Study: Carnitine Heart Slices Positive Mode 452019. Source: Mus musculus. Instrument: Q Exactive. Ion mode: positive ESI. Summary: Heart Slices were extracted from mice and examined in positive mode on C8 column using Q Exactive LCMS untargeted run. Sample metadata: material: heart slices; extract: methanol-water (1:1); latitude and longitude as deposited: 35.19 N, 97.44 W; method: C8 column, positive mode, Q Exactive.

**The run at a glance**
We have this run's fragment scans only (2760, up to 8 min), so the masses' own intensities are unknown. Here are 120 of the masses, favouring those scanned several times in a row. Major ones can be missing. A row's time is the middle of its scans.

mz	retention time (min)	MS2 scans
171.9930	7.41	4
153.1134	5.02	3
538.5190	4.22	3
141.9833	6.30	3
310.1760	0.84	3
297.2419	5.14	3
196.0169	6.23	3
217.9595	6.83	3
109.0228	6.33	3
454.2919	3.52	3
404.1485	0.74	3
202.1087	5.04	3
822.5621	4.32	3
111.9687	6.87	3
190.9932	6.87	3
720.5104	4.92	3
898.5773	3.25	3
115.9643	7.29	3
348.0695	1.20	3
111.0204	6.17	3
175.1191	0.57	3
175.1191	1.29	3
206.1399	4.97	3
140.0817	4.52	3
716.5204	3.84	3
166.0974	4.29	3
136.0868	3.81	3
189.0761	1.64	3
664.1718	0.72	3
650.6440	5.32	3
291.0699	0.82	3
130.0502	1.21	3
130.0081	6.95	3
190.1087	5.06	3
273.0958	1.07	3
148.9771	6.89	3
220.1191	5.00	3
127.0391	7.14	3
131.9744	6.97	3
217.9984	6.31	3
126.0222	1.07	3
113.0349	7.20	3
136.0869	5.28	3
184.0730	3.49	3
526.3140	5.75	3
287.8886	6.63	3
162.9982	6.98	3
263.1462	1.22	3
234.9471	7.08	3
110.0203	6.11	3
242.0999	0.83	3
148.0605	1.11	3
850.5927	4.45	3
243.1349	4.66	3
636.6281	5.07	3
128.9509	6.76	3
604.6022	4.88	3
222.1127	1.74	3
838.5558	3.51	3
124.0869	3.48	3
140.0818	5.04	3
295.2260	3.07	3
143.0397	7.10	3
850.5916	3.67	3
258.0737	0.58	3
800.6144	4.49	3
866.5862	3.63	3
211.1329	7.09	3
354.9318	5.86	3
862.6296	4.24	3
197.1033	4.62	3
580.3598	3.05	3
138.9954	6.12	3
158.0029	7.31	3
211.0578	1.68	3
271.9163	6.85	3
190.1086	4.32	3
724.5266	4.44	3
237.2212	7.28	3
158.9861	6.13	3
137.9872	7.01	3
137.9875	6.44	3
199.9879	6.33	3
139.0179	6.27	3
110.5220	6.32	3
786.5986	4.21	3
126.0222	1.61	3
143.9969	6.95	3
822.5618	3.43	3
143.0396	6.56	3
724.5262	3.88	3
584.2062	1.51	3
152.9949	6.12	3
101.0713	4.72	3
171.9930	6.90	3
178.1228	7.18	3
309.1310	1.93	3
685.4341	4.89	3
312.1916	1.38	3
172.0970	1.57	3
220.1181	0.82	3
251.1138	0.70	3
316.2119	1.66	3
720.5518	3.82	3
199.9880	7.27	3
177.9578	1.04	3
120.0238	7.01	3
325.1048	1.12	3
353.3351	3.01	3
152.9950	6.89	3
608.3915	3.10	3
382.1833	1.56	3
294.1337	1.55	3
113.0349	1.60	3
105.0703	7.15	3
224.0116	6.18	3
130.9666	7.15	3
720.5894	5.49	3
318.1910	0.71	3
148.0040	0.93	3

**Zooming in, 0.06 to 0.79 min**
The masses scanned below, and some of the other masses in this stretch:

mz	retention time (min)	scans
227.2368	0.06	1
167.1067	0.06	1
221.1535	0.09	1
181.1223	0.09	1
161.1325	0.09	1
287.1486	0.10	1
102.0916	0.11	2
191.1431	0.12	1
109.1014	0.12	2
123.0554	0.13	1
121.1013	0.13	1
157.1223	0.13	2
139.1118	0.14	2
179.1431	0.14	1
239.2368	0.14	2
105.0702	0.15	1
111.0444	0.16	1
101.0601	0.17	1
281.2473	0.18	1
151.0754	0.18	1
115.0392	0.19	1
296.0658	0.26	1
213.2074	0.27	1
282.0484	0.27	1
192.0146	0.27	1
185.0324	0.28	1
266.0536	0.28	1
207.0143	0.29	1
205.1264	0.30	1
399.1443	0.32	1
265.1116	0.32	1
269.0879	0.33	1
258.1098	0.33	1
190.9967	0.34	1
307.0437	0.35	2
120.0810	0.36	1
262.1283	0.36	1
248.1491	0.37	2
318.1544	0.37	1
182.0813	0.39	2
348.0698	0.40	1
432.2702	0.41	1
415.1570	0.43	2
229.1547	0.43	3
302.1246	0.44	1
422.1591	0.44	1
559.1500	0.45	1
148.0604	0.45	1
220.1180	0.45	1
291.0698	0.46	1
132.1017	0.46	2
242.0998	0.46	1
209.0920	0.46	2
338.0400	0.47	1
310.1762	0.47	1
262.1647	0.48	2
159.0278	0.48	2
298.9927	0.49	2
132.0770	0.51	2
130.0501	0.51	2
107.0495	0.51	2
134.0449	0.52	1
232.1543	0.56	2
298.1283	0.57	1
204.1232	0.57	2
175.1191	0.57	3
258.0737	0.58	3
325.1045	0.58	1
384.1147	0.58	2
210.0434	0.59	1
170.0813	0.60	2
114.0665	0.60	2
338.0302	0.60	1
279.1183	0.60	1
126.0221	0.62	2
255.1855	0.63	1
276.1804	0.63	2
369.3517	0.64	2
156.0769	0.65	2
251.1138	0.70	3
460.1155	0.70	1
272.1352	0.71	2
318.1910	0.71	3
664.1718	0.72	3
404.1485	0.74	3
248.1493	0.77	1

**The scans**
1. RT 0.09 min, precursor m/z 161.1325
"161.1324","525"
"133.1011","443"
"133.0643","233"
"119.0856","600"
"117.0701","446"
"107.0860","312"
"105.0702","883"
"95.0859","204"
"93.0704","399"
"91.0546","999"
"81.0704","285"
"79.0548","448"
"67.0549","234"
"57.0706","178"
Ion formula C12H17+; adduct and structure open. A better scan would help confirm this. Estimated probability 0.94.
Assigned peaks: 57.0706 C4H9+; 67.0549 C5H7+ (loss of C7H10); 79.0548 C6H7+ (loss of C6H10); 81.0704 C6H9+ (loss of C6H8); 91.0546 C7H7+ (loss of C5H10); 93.0704 C7H9+ (loss of C5H8); 95.0859 C7H11+ (loss of C5H6); 105.0702 C8H9+ (loss of C4H8); 107.0860 C8H11+ (loss of C4H6); 117.0701 C9H9+ (loss of C3H8); 119.0856 C9H11+ (loss of C3H6); 133.1011 C10H13+ (loss of C2H4); 161.1324 C12H17+ precursor

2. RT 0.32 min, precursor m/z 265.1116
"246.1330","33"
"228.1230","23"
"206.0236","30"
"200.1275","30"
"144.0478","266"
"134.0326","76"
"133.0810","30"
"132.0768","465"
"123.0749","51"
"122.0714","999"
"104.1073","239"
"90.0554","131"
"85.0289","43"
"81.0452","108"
Ion formula C12H17N4OS+; adduct and structure open. Estimated probability 1.00.
Assigned peaks: 81.0452 C4H5N2+; 122.0714 C6H8N3+; 144.0478 C6H10NOS+

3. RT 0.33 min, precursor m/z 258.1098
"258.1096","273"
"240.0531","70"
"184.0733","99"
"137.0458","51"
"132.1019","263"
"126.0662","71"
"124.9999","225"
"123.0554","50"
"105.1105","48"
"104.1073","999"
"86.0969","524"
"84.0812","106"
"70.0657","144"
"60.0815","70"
Level 3: C8H20NO6P | [M+H]+ | Glycero-3-phosphocholine or isomer | C[N+](C)(C)CCOP(=O)([O-])OCC(O)CO. (Glycerophospholipids).
Assigned peaks: 60.0815 C3H10N+; 86.0969 C5H12N+; 104.1073 C5H14NO+; 124.9999 C2H6O4P+; 258.1096 C8H21NO6P+ precursor

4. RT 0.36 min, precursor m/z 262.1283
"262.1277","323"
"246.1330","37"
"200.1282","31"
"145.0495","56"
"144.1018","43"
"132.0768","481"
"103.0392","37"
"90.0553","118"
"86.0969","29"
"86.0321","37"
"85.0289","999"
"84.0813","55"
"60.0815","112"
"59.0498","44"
Level 3: CAR 4:1;O2 | C11H19NO6 | [M+H]+.
Assigned peaks: 59.0498 C3H7O+; 60.0815 C3H10N+; 84.0813 C5H10N+; 85.0289 C4H5O2+; 90.0553 C3H8NO2+; 144.1018 C7H14NO2+; 145.0495 C6H9O4+; 262.1277 C11H20NO6+ precursor

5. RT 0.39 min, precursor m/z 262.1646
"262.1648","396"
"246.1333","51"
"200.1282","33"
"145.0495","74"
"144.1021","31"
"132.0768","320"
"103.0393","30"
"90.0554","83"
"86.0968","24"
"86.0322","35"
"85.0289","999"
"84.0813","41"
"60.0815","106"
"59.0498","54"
CAR 5:0;O, C12H23NO5, [M+H]+; acylcarnitine by its class-specific fragments. Only the carbons, unsaturation and extra oxygens of the chain are known.
Assigned peaks: 59.0498 C3H7O+; 60.0815 C3H10N+; 84.0813 C5H10N+; 85.0289 C4H5O2+; 90.0554 C3H8NO2+; 145.0495 C6H9O4+; 246.1333 C11H20NO5+ (loss of CH4); 262.1648 C12H24NO5+ precursor

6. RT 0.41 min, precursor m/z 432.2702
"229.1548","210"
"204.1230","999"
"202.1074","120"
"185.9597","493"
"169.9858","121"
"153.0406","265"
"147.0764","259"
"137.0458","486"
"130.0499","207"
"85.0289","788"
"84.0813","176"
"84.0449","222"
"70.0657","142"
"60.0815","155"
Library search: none. Formula: undetermined. Fragments with one fitting formula: 147.0764 C5H11N2O3+, 130.0499 C5H8NO3+, 85.0289 C4H5O2+, 84.0813 C5H10N+, 84.0449 C4H6NO+, 70.0657 C4H8N+, 60.0815 C3H10N+. Possible markers: 85.0289 (the acylcarnitine marker), 84.0813 (lysine or pipecolate immonium), 84.0449 (glutamate or glutamine fragment).

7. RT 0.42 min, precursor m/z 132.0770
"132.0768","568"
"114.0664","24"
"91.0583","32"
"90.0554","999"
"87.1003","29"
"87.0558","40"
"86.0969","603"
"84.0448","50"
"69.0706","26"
Ion formula C4H10N3O2+; adduct and structure open. Estimated probability 1.00. Class: Carboxylic acids and derivatives. Possibly formed in the source.
Assigned peaks: 90.0554 C3H8NO2+ (loss of CH2N2); 132.0768 C4H10N3O2+ precursor

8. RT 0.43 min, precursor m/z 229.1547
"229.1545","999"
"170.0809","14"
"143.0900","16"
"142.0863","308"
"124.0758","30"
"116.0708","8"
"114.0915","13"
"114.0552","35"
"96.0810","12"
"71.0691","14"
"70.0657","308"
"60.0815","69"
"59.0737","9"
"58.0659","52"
[M]+ of C11H21N2O3, probably Tmap, CC(C(=O)N1CCCC1C(=O)[O-])[N+](C)(C)C. Estimated probability 0.70. Class: Carboxylic acids and derivatives.
Candidates for C11H20N2O3 [M]+, with the chance of each: Tmap, CC(C(=O)N1CCCC1C(=O)[O-])[N+](C)(C)C 70%; something else 30%
Assigned peaks: 58.0659 C3H8N+; 60.0815 C3H10N+ protonated trimethylamine; 70.0657 C4H8N+ pyrrolinium (proline/pyrrolidine immonium); 114.0552 C5H8NO2+; 114.0915 C6H12NO+; 124.0758 C7H10NO+; 142.0863 C7H12NO2+ (loss of C4H9NO); 170.0809 C8H12NO3+ (loss of C3H9N); 229.1545 C11H21N2O3+ precursor

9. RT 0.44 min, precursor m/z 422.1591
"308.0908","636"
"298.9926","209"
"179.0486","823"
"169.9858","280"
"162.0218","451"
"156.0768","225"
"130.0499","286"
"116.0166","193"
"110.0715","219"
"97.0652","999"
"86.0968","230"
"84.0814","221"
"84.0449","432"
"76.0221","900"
C16H28N3O8S+; most likely C16H27N3O8S as [M+H]+. No structure assigned. Estimated probability 0.82. Class: Carboxylic acids and derivatives.
Candidates for C16H27N3O8S [M+H]+, with the chance of each: CCC(O)C(CC=O)SCC(NC(=O)CCC(N)C(=O)O)C(=O)NCC(=O)O (in silico) 13%; something else 87%
Assigned peaks: 76.0221 C2H6NS+; 84.0449 C4H6NO+; 84.0814 C5H10N+; 86.0968 C5H12N+; 97.0652 C6H9O+; 110.0715 C5H8N3+; 116.0166 C4H6NOS+; 130.0499 C5H8NO3+; 156.0768 C6H10N3O2+; 179.0486 C5H11N2O3S+; 308.0908 C10H18N3O6S+

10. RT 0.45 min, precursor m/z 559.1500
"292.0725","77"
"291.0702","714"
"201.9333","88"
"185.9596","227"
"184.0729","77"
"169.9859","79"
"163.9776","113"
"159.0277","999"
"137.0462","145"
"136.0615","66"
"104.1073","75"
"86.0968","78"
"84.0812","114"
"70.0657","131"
Ion formula C20H24N8NaO10+; adduct and structure open. Estimated probability 0.96. Class: Purine nucleosides.
Assigned peaks: 70.0657 C4H8N+; 84.0812 C5H10N+; 86.0968 C5H12N+; 104.1073 C5H14NO+; 137.0462 C5H5N4O+

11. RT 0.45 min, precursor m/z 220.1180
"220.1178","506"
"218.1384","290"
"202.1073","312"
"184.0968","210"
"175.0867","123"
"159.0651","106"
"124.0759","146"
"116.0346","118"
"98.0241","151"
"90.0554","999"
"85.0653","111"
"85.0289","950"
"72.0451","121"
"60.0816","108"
Formula C9H17NO5, ion [M+H]+. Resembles pantothenic acid (CC(C)(CO)C(O)C(=O)NCCC(=O)O) but not peak for peak; possibly an isomer.
Assigned peaks: 72.0451 C3H6NO+; 85.0653 C5H9O+; 90.0554 C3H8NO2+; 98.0241 C4H4NO2+; 116.0346 C4H6NO3+; 124.0759 C7H10NO+; 184.0968 C9H14NO3+ (loss of 2 H2O); 202.1073 C9H16NO4+ (loss of H2O); 220.1178 C9H18NO5+ precursor

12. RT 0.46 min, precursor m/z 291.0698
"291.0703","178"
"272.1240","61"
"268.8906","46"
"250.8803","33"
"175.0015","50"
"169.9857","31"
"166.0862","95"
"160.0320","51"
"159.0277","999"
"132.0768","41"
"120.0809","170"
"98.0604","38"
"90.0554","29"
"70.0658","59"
[M+Na]+ of C10H12N4O5, probably Inosine, O=c1nc[nH]c2c1ncn2C1OC(CO)C(O)C1O. Estimated probability 0.78.
Candidates for C10H12N4O5 [M+Na]+, with the chance of each: Inosine, O=c1nc[nH]c2c1ncn2C1OC(CO)C(O)C1O 78%; something else 22%
Assigned peaks: 70.0658 C4H8N+; 120.0809 C8H10N+; 132.0768 C4H10N3O2+; 159.0277 C5H4N4NaO+; 166.0862 C9H12NO2+; 175.0015 C7H4NaO4+; 291.0703 C10H12N4NaO5+ precursor

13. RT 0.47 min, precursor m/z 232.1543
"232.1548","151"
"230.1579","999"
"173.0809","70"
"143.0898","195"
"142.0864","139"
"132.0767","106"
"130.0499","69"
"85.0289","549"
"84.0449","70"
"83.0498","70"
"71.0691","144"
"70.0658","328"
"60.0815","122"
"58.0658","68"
CAR 4:0, C11H21NO4, [M+H]+; acylcarnitine by its class-specific fragments.
Assigned peaks: 58.0658 C3H8N+; 60.0815 C3H10N+; 70.0658 C4H8N+; 83.0498 C5H7O+; 84.0449 C4H6NO+; 85.0289 C4H5O2+; 130.0499 C5H8NO3+; 142.0864 C7H12NO2+ (loss of C4H10O2); 173.0809 C8H13O4+ (loss of C3H9N); 232.1548 C11H22NO4+ precursor

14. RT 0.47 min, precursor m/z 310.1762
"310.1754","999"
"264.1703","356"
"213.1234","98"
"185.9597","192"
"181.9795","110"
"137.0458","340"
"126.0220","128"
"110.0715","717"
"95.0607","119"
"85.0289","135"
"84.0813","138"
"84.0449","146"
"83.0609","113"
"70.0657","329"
[M+H]+ of C15H23N3O4; a weak lead is Pro-Pro-Pro, O=C(O)C1CCCN1C(=O)C1CCCN1C(=O)C1CCCN1 or something close to it. Estimated probability 0.55.
Assigned peaks: 70.0657 C4H8N+; 83.0609 C4H7N2+; 84.0449 C4H6NO+; 84.0813 C5H10N+; 85.0289 C4H5O2+; 95.0607 C5H7N2+; 110.0715 C5H8N3+; 213.1234 C10H17N2O3+ (loss of C5H7NO); 264.1703 C14H22N3O2+ (loss of CH2O2); 310.1754 C15H24N3O4+ precursor

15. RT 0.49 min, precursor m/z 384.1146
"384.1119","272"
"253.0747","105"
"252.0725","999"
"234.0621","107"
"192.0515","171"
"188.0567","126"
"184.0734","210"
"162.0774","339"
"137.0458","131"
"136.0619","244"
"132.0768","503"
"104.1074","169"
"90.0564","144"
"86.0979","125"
S-N6-succinyladenosine, O=C(O)CC(Nc1ncnc2c1ncn2C1OC(CO)C(O)C1O)C(=O)O; C14H17N5O8, [M+H]+. No standard was run. Estimated probability 0.92. Class: Purine nucleosides.
Candidates for C14H17N5O8 [M+H]+, with the chance of each: S-N6-succinyladenosine, O=C(O)CC(Nc1ncnc2c1ncn2C1OC(CO)C(O)C1O)C(=O)O 92%; something else 8%
Assigned peaks: 132.0768 C4H10N3O2+; 136.0619 C5H6N5+ protonated adenine; 384.1119 C14H18N5O8+ precursor

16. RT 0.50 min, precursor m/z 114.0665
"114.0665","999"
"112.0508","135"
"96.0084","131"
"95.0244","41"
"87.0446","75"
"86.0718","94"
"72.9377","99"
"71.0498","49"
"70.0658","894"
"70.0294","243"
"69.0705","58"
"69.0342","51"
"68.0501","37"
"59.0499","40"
Best ion formula, uncertain: C4H8N3O+.

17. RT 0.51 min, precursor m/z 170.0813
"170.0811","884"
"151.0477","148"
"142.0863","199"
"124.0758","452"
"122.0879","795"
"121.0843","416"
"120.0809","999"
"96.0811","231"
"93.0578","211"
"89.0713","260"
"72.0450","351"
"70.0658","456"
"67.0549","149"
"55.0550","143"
Best ion formula, uncertain: C8H12NO3+.

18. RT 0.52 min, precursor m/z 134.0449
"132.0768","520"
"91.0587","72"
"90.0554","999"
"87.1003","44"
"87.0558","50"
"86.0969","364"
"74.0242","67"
C4H8NO4+; most likely C4H7NO4 as [M+H]+. No structure assigned. Estimated probability 0.94. Class: Carboxylic acids and derivatives.
Candidates for C4H7NO4 [M+H]+, with the chance of each: 2-(carboxyamino)propanoic acid, CC(NC(=O)O)C(=O)O 14%; Aspartic acid, NC(CC(=O)O)C(=O)O 6%; 2-[carboxy(methyl)amino]acetic acid, CN(CC(=O)O)C(=O)O 4%; something else 76%
Assigned peaks: 74.0242 C2H4NO2+ (loss of C2H4O2); 90.0554 C3H8NO2+ (loss of CO2)

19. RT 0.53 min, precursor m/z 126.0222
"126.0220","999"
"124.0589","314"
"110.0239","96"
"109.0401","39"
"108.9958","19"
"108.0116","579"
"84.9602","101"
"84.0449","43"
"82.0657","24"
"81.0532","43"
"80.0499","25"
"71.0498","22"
Taurine, NCCS(=O)(=O)O; C2H7NO3S, [M+H]+. No standard was run. Estimated probability 0.95. Class: Organic sulfonic acids and derivatives.
Candidates for C2H7NO3S [M+H]+, with the chance of each: Taurine, NCCS(=O)(=O)O 95%; something else 5%
Assigned peaks: 108.0116 C2H6NO2S+ (loss of H2O); 126.0220 C2H8NO3S+ precursor

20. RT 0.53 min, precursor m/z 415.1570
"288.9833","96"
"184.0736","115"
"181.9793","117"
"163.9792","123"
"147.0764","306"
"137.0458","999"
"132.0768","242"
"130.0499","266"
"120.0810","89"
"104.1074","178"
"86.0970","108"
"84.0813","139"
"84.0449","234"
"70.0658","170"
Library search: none. Candidate ion formulas, none certain: C15H23N6O8+ 0.14. Fragments with one fitting formula: 147.0764 C5H11N2O3+, 130.0499 C5H8NO3+, 120.0810 C8H10N+, 104.1074 C5H14NO+, 86.0970 C5H12N+, 84.0813 C5H10N+, 84.0449 C4H6NO+, 70.0658 C4H8N+. Possible markers: 104.1074 (choline), 84.0449 (glutamate or glutamine fragment), 70.0658 (proline immonium).

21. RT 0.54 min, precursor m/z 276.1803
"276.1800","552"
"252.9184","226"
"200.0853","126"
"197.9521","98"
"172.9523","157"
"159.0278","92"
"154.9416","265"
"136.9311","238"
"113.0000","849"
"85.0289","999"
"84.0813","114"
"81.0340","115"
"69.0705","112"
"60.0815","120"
CAR 6:0;O, C13H25NO5, [M+H]+; acylcarnitine by its class-specific fragments.
Assigned peaks: 60.0815 C3H10N+; 69.0705 C5H9+; 81.0340 C5H5O+; 84.0813 C5H10N+; 85.0289 C4H5O2+; 276.1800 C13H26NO5+ precursor

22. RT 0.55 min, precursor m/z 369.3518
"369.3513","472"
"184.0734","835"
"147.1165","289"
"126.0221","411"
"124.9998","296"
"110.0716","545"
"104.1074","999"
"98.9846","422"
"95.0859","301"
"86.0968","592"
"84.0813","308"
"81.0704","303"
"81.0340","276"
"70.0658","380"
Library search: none. Formula: undetermined. Fragments with one fitting formula: 147.1165 C11H15+, 104.1074 C5H14NO+, 95.0859 C7H11+, 86.0968 C5H12N+, 84.0813 C5H10N+, 81.0704 C6H9+, 81.0340 C5H5O+, 70.0658 C4H8N+. Possible markers: 104.1074 (choline), 84.0813 (lysine or pipecolate immonium), 70.0658 (proline immonium).

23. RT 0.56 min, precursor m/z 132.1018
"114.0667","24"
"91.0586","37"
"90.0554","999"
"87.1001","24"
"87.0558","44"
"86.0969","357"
C6H14NO2+; most likely C6H13NO2 as [M+H]+. No structure assigned. Estimated probability 0.99. Class: Carboxylic acids and derivatives.
Candidates for C6H13NO2 [M+H]+, with the chance of each: 2-(propan-2-ylamino)propanoic acid, CC(C)NC(C)C(=O)O 6%; Leucine, CC(C)CC(N)C(=O)O 5%; something else 89%
Assigned peaks: 86.0969 C5H12N+ (loss of CH2O2); 90.0554 C3H8NO2+ (loss of C3H6)

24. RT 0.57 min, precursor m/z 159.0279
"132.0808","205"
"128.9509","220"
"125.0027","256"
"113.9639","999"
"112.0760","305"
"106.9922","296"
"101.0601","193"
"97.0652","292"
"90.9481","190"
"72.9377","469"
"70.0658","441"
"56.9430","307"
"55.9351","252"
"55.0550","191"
Reads as inorganic or metal-containing ion. A better scan would help confirm this. Estimated probability 0.78.

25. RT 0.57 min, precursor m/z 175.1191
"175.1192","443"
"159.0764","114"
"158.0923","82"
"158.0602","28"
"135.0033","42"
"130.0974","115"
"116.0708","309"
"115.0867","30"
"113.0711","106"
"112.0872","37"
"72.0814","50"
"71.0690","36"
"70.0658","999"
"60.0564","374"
Formula C6H14N4O2, ion [M+H]+. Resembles Arginine (N=C(N)NCCCC(N)C(=O)O) but not peak for peak; possibly an isomer. Compound class: Organic acids and derivatives > Carboxylic acids and derivatives.
Assigned peaks: 70.0658 C4H8N+; 72.0814 C4H10N+; 112.0872 C5H10N3+ (loss of CH5NO2); 116.0708 C5H10NO2+ (loss of CH5N3); 130.0974 C5H12N3O+ (loss of CH3NO); 158.0923 C6H12N3O2+ (loss of NH3); 175.1192 C6H15N4O2+ precursor

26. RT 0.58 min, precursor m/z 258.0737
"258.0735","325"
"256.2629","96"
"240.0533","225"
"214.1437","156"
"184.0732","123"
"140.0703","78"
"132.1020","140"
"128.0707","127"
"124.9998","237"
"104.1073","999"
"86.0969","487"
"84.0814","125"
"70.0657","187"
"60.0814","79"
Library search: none. Candidate ion formulas, none certain: C7H17NO7P+ 0.24. Fragments with one fitting formula: 104.1073 C5H14NO+, 86.0969 C5H12N+, 84.0814 C5H10N+, 70.0657 C4H8N+, 60.0814 C3H10N+. Possible markers: 104.1073 (choline), 70.0657 (proline immonium).

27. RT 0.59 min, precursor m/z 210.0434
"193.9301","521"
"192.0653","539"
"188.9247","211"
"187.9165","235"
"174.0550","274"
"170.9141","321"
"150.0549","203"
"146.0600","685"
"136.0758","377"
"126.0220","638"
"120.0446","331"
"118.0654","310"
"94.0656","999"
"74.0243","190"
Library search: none. Formula: undetermined. Fragments with one fitting formula: 118.0654 C8H8N+, 94.0656 C6H8N+, 74.0243 C2H4NO2+.

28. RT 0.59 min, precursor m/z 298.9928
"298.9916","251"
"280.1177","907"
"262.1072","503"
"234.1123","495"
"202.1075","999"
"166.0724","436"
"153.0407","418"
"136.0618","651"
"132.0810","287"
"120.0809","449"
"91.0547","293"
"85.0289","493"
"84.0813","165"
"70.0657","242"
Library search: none. Formula: undetermined. Fragments with one fitting formula: 91.0547 C7H7+, 85.0289 C4H5O2+, 84.0813 C5H10N+, 70.0657 C4H8N+. Possible markers: 91.0547 (benzyl or tropylium), 84.0813 (lysine or pipecolate immonium), 70.0657 (proline immonium).

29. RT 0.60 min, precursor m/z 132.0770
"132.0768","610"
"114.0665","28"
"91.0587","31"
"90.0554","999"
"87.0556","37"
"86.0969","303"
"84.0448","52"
[M+H]+ of C4H9N3O2, probably Creatine, CN(CC(=O)O)C(=N)N. Estimated probability 0.89.
Candidates for C4H9N3O2 [M+H]+, with the chance of each: Creatine, CN(CC(=O)O)C(=N)N 89%; something else 11%
Assigned peaks: 90.0554 C3H8NO2+ (loss of CH2N2); 132.0768 C4H10N3O2+ precursor

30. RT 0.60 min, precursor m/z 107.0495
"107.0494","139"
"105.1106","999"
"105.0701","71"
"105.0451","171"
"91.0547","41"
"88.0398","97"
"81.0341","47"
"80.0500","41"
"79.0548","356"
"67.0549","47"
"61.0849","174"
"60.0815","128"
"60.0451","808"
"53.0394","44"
Best ion formula, uncertain: C7H7O+. Possibly formed in the source. Some main peaks are unassigned, so the spectrum may be mixed.

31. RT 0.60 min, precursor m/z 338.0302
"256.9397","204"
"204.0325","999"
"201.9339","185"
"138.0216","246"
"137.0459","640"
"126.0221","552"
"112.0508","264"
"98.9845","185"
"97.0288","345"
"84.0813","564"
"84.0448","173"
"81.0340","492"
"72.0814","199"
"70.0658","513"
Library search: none. Formula: undetermined. Fragments with one fitting formula: 112.0508 C4H6N3O+, 97.0288 C5H5O2+, 84.0813 C5H10N+, 84.0448 C4H6NO+, 81.0340 C5H5O+, 72.0814 C4H10N+, 70.0658 C4H8N+. Possible markers: 84.0813 (lysine or pipecolate immonium), 84.0448 (glutamate or glutamine fragment), 70.0658 (proline immonium).

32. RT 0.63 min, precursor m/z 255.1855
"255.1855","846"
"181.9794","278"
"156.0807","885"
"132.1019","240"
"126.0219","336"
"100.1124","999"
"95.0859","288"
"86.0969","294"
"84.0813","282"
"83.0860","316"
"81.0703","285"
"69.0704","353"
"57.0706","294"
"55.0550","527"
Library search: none. Candidate ion formulas, none certain: C17H23N2+ 0.60. The first would be C17H22N2 as [M+H]+. Under C17H23N2+: fragment formulas: 156.0807 C11H10N+, 100.1124 C6H14N+, 95.0859 C7H11+, 86.0969 C5H12N+, 84.0813 C5H10N+, 83.0860 C6H11+, 81.0703 C6H9+, 69.0704 C5H9+, 57.0706 C4H9+, 55.0550 C4H7+.

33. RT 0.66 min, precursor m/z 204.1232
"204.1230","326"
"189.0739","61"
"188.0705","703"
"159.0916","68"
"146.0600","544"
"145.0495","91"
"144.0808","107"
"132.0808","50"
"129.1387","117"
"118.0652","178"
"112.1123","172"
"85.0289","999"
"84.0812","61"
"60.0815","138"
Ion formula C9H18NO4+; adduct and structure open. Estimated probability 0.99.
Assigned peaks: 60.0815 C3H10N+; 84.0812 C5H10N+; 85.0289 C4H5O2+; 112.1123 C7H14N+ (loss of C2H4O4); 118.0652 C8H8N+; 132.0808 C9H10N+; 145.0495 C6H9O4+ (loss of C3H9N); 204.1230 C9H18NO4+ precursor

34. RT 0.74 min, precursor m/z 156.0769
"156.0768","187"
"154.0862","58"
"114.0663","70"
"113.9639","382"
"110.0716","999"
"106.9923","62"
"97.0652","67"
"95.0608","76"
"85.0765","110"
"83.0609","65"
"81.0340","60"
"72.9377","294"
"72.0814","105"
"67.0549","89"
[M+H]+ of C6H9N3O2, probably histidine, NC(Cc1c[nH]cn1)C(=O)O. Estimated probability 0.81. Class: Carboxylic acids and derivatives.
Candidates for C6H9N3O2 [M+H]+, with the chance of each: histidine, NC(Cc1c[nH]cn1)C(=O)O 81%; something else 19%
Assigned peaks: 67.0549 C5H7+ (loss of CH3N3O2); 72.0814 C4H10N+ (loss of C2N2O2); 81.0340 C5H5O+ (loss of CH5N3O); 83.0609 C4H7N2+ (loss of C2H3NO2); 85.0765 C4H9N2+ (loss of C2HNO2); 95.0608 C5H7N2+ (loss of CH3NO2); 110.0716 C5H8N3+ histidine immonium; 114.0663 C4H8N3O+ (loss of C2H2O); 156.0768 C6H10N3O2+ precursor

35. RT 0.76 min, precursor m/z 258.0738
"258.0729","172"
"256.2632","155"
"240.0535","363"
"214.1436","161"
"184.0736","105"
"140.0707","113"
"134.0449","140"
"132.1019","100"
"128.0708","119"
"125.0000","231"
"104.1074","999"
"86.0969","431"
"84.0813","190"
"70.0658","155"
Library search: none. Formula: undetermined. Fragments with one fitting formula: 104.1074 C5H14NO+, 86.0969 C5H12N+, 84.0813 C5H10N+, 70.0658 C4H8N+. Possible markers: 104.1074 (choline), 84.0813 (lysine or pipecolate immonium), 70.0658 (proline immonium).

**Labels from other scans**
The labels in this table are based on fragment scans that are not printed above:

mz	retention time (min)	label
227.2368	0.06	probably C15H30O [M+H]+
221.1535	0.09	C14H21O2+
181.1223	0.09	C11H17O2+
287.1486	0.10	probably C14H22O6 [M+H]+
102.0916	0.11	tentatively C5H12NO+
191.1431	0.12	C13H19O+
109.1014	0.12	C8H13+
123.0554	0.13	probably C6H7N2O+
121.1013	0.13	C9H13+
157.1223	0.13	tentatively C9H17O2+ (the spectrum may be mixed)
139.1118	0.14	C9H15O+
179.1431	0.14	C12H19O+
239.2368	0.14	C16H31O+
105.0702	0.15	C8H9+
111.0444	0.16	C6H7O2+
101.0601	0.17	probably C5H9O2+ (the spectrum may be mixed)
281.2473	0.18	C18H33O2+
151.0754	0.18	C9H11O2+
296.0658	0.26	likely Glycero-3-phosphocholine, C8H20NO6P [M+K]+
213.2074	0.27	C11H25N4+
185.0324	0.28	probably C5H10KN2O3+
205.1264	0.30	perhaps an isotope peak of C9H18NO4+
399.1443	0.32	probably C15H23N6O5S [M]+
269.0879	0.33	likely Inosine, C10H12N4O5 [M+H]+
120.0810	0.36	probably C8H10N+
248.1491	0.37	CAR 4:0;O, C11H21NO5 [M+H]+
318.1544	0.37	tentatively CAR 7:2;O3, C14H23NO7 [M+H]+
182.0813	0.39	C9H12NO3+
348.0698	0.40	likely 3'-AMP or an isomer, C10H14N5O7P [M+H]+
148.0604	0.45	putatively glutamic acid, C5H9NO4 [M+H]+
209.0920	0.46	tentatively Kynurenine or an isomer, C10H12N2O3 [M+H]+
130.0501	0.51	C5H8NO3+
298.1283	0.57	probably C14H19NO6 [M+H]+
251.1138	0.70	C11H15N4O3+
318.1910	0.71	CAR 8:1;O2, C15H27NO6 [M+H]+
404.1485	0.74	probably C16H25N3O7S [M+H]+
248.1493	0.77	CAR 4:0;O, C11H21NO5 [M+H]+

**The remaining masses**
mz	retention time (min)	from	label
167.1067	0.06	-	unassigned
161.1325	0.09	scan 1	probably C12H17+
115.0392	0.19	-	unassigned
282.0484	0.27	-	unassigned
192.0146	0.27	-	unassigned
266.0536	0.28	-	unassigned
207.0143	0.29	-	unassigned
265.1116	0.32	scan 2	C12H17N4OS+
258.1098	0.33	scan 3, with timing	probably [M+H]+ of the molecule that gives 296.0658 (likely Glycero-3-phosphocholine)
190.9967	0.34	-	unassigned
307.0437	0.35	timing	probably [M+K]+ of the molecule that gives 269.0879 (likely Inosine)
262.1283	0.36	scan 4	CAR 4:1;O2, C11H19NO6 [M+H]+
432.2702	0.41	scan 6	unassigned
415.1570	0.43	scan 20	unassigned
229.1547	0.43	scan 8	likely Tmap, C11H21N2O3 [M]+
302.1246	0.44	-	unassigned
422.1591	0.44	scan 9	probably C16H27N3O8S [M+H]+
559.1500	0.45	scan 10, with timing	probably [2M+Na]+ of the molecule that gives 291.0698 (likely Inosine)
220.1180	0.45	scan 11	tentatively pantothenic acid or an isomer, C9H17NO5 [M+H]+
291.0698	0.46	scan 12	likely Inosine, C10H12N4O5 [M+Na]+
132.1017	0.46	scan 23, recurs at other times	probably C6H13NO2 [M+H]+ (perhaps background, or a peak's tail)
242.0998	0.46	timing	probably [M+Na]+ of the molecule that gives 220.1180 (tentatively pantothenic acid or an isomer)
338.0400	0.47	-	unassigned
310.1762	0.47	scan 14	tentatively Pro-Pro-Pro or an isomer, C15H23N3O4 [M+H]+
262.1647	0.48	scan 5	CAR 5:0;O, C12H23NO5 [M+H]+
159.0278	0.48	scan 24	probably an inorganic or metal-containing ion
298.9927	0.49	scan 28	unassigned
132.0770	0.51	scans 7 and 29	likely Creatine, C4H9N3O2 [M+H]+
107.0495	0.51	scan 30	tentatively C7H7O+ (the spectrum may be mixed)
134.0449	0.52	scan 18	probably C4H7NO4 [M+H]+
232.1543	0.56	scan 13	CAR 4:0, C11H21NO4 [M+H]+
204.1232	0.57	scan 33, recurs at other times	C9H18NO4+ (perhaps background, or a peak's tail)
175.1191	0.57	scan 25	tentatively Arginine or an isomer, C6H14N4O2 [M+H]+
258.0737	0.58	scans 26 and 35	unassigned
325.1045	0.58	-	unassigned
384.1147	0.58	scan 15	S-N6-succinyladenosine, C14H17N5O8 [M+H]+
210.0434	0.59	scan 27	unassigned
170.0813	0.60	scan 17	tentatively C8H12NO3+
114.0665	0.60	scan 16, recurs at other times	tentatively C4H8N3O+ (perhaps background, or a peak's tail)
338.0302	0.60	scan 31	unassigned
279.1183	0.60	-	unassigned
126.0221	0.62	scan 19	Taurine, C2H7NO3S [M+H]+
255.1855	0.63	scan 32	unassigned
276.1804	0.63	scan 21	CAR 6:0;O, C13H25NO5 [M+H]+
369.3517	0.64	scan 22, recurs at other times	unassigned (perhaps background, or a peak's tail)
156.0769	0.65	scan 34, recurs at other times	likely histidine, C6H9N3O2 [M+H]+ (perhaps background, or a peak's tail)
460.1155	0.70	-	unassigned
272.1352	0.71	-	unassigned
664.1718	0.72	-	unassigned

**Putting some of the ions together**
- At 0.26 min, 2 masses probably come from one molecule, likely Glycero-3-phosphocholine (C8H20NO6P): 296.0658 [M+K]+ and 258.1098 [M+H]+.
- At 0.33 min, 2 masses probably come from one molecule, likely Inosine (C10H12N4O5): 269.0879 [M+H]+ and 307.0437 [M+K]+.
- At 0.45 min, 2 masses probably come from one molecule, tentatively pantothenic acid or an isomer (C9H17NO5): 220.1180 [M+H]+ and 242.0998 [M+Na]+.
- At 0.46 min, 2 masses probably come from one molecule, likely Inosine (C10H12N4O5): 291.0698 [M+Na]+ and 559.1500 [2M+Na]+.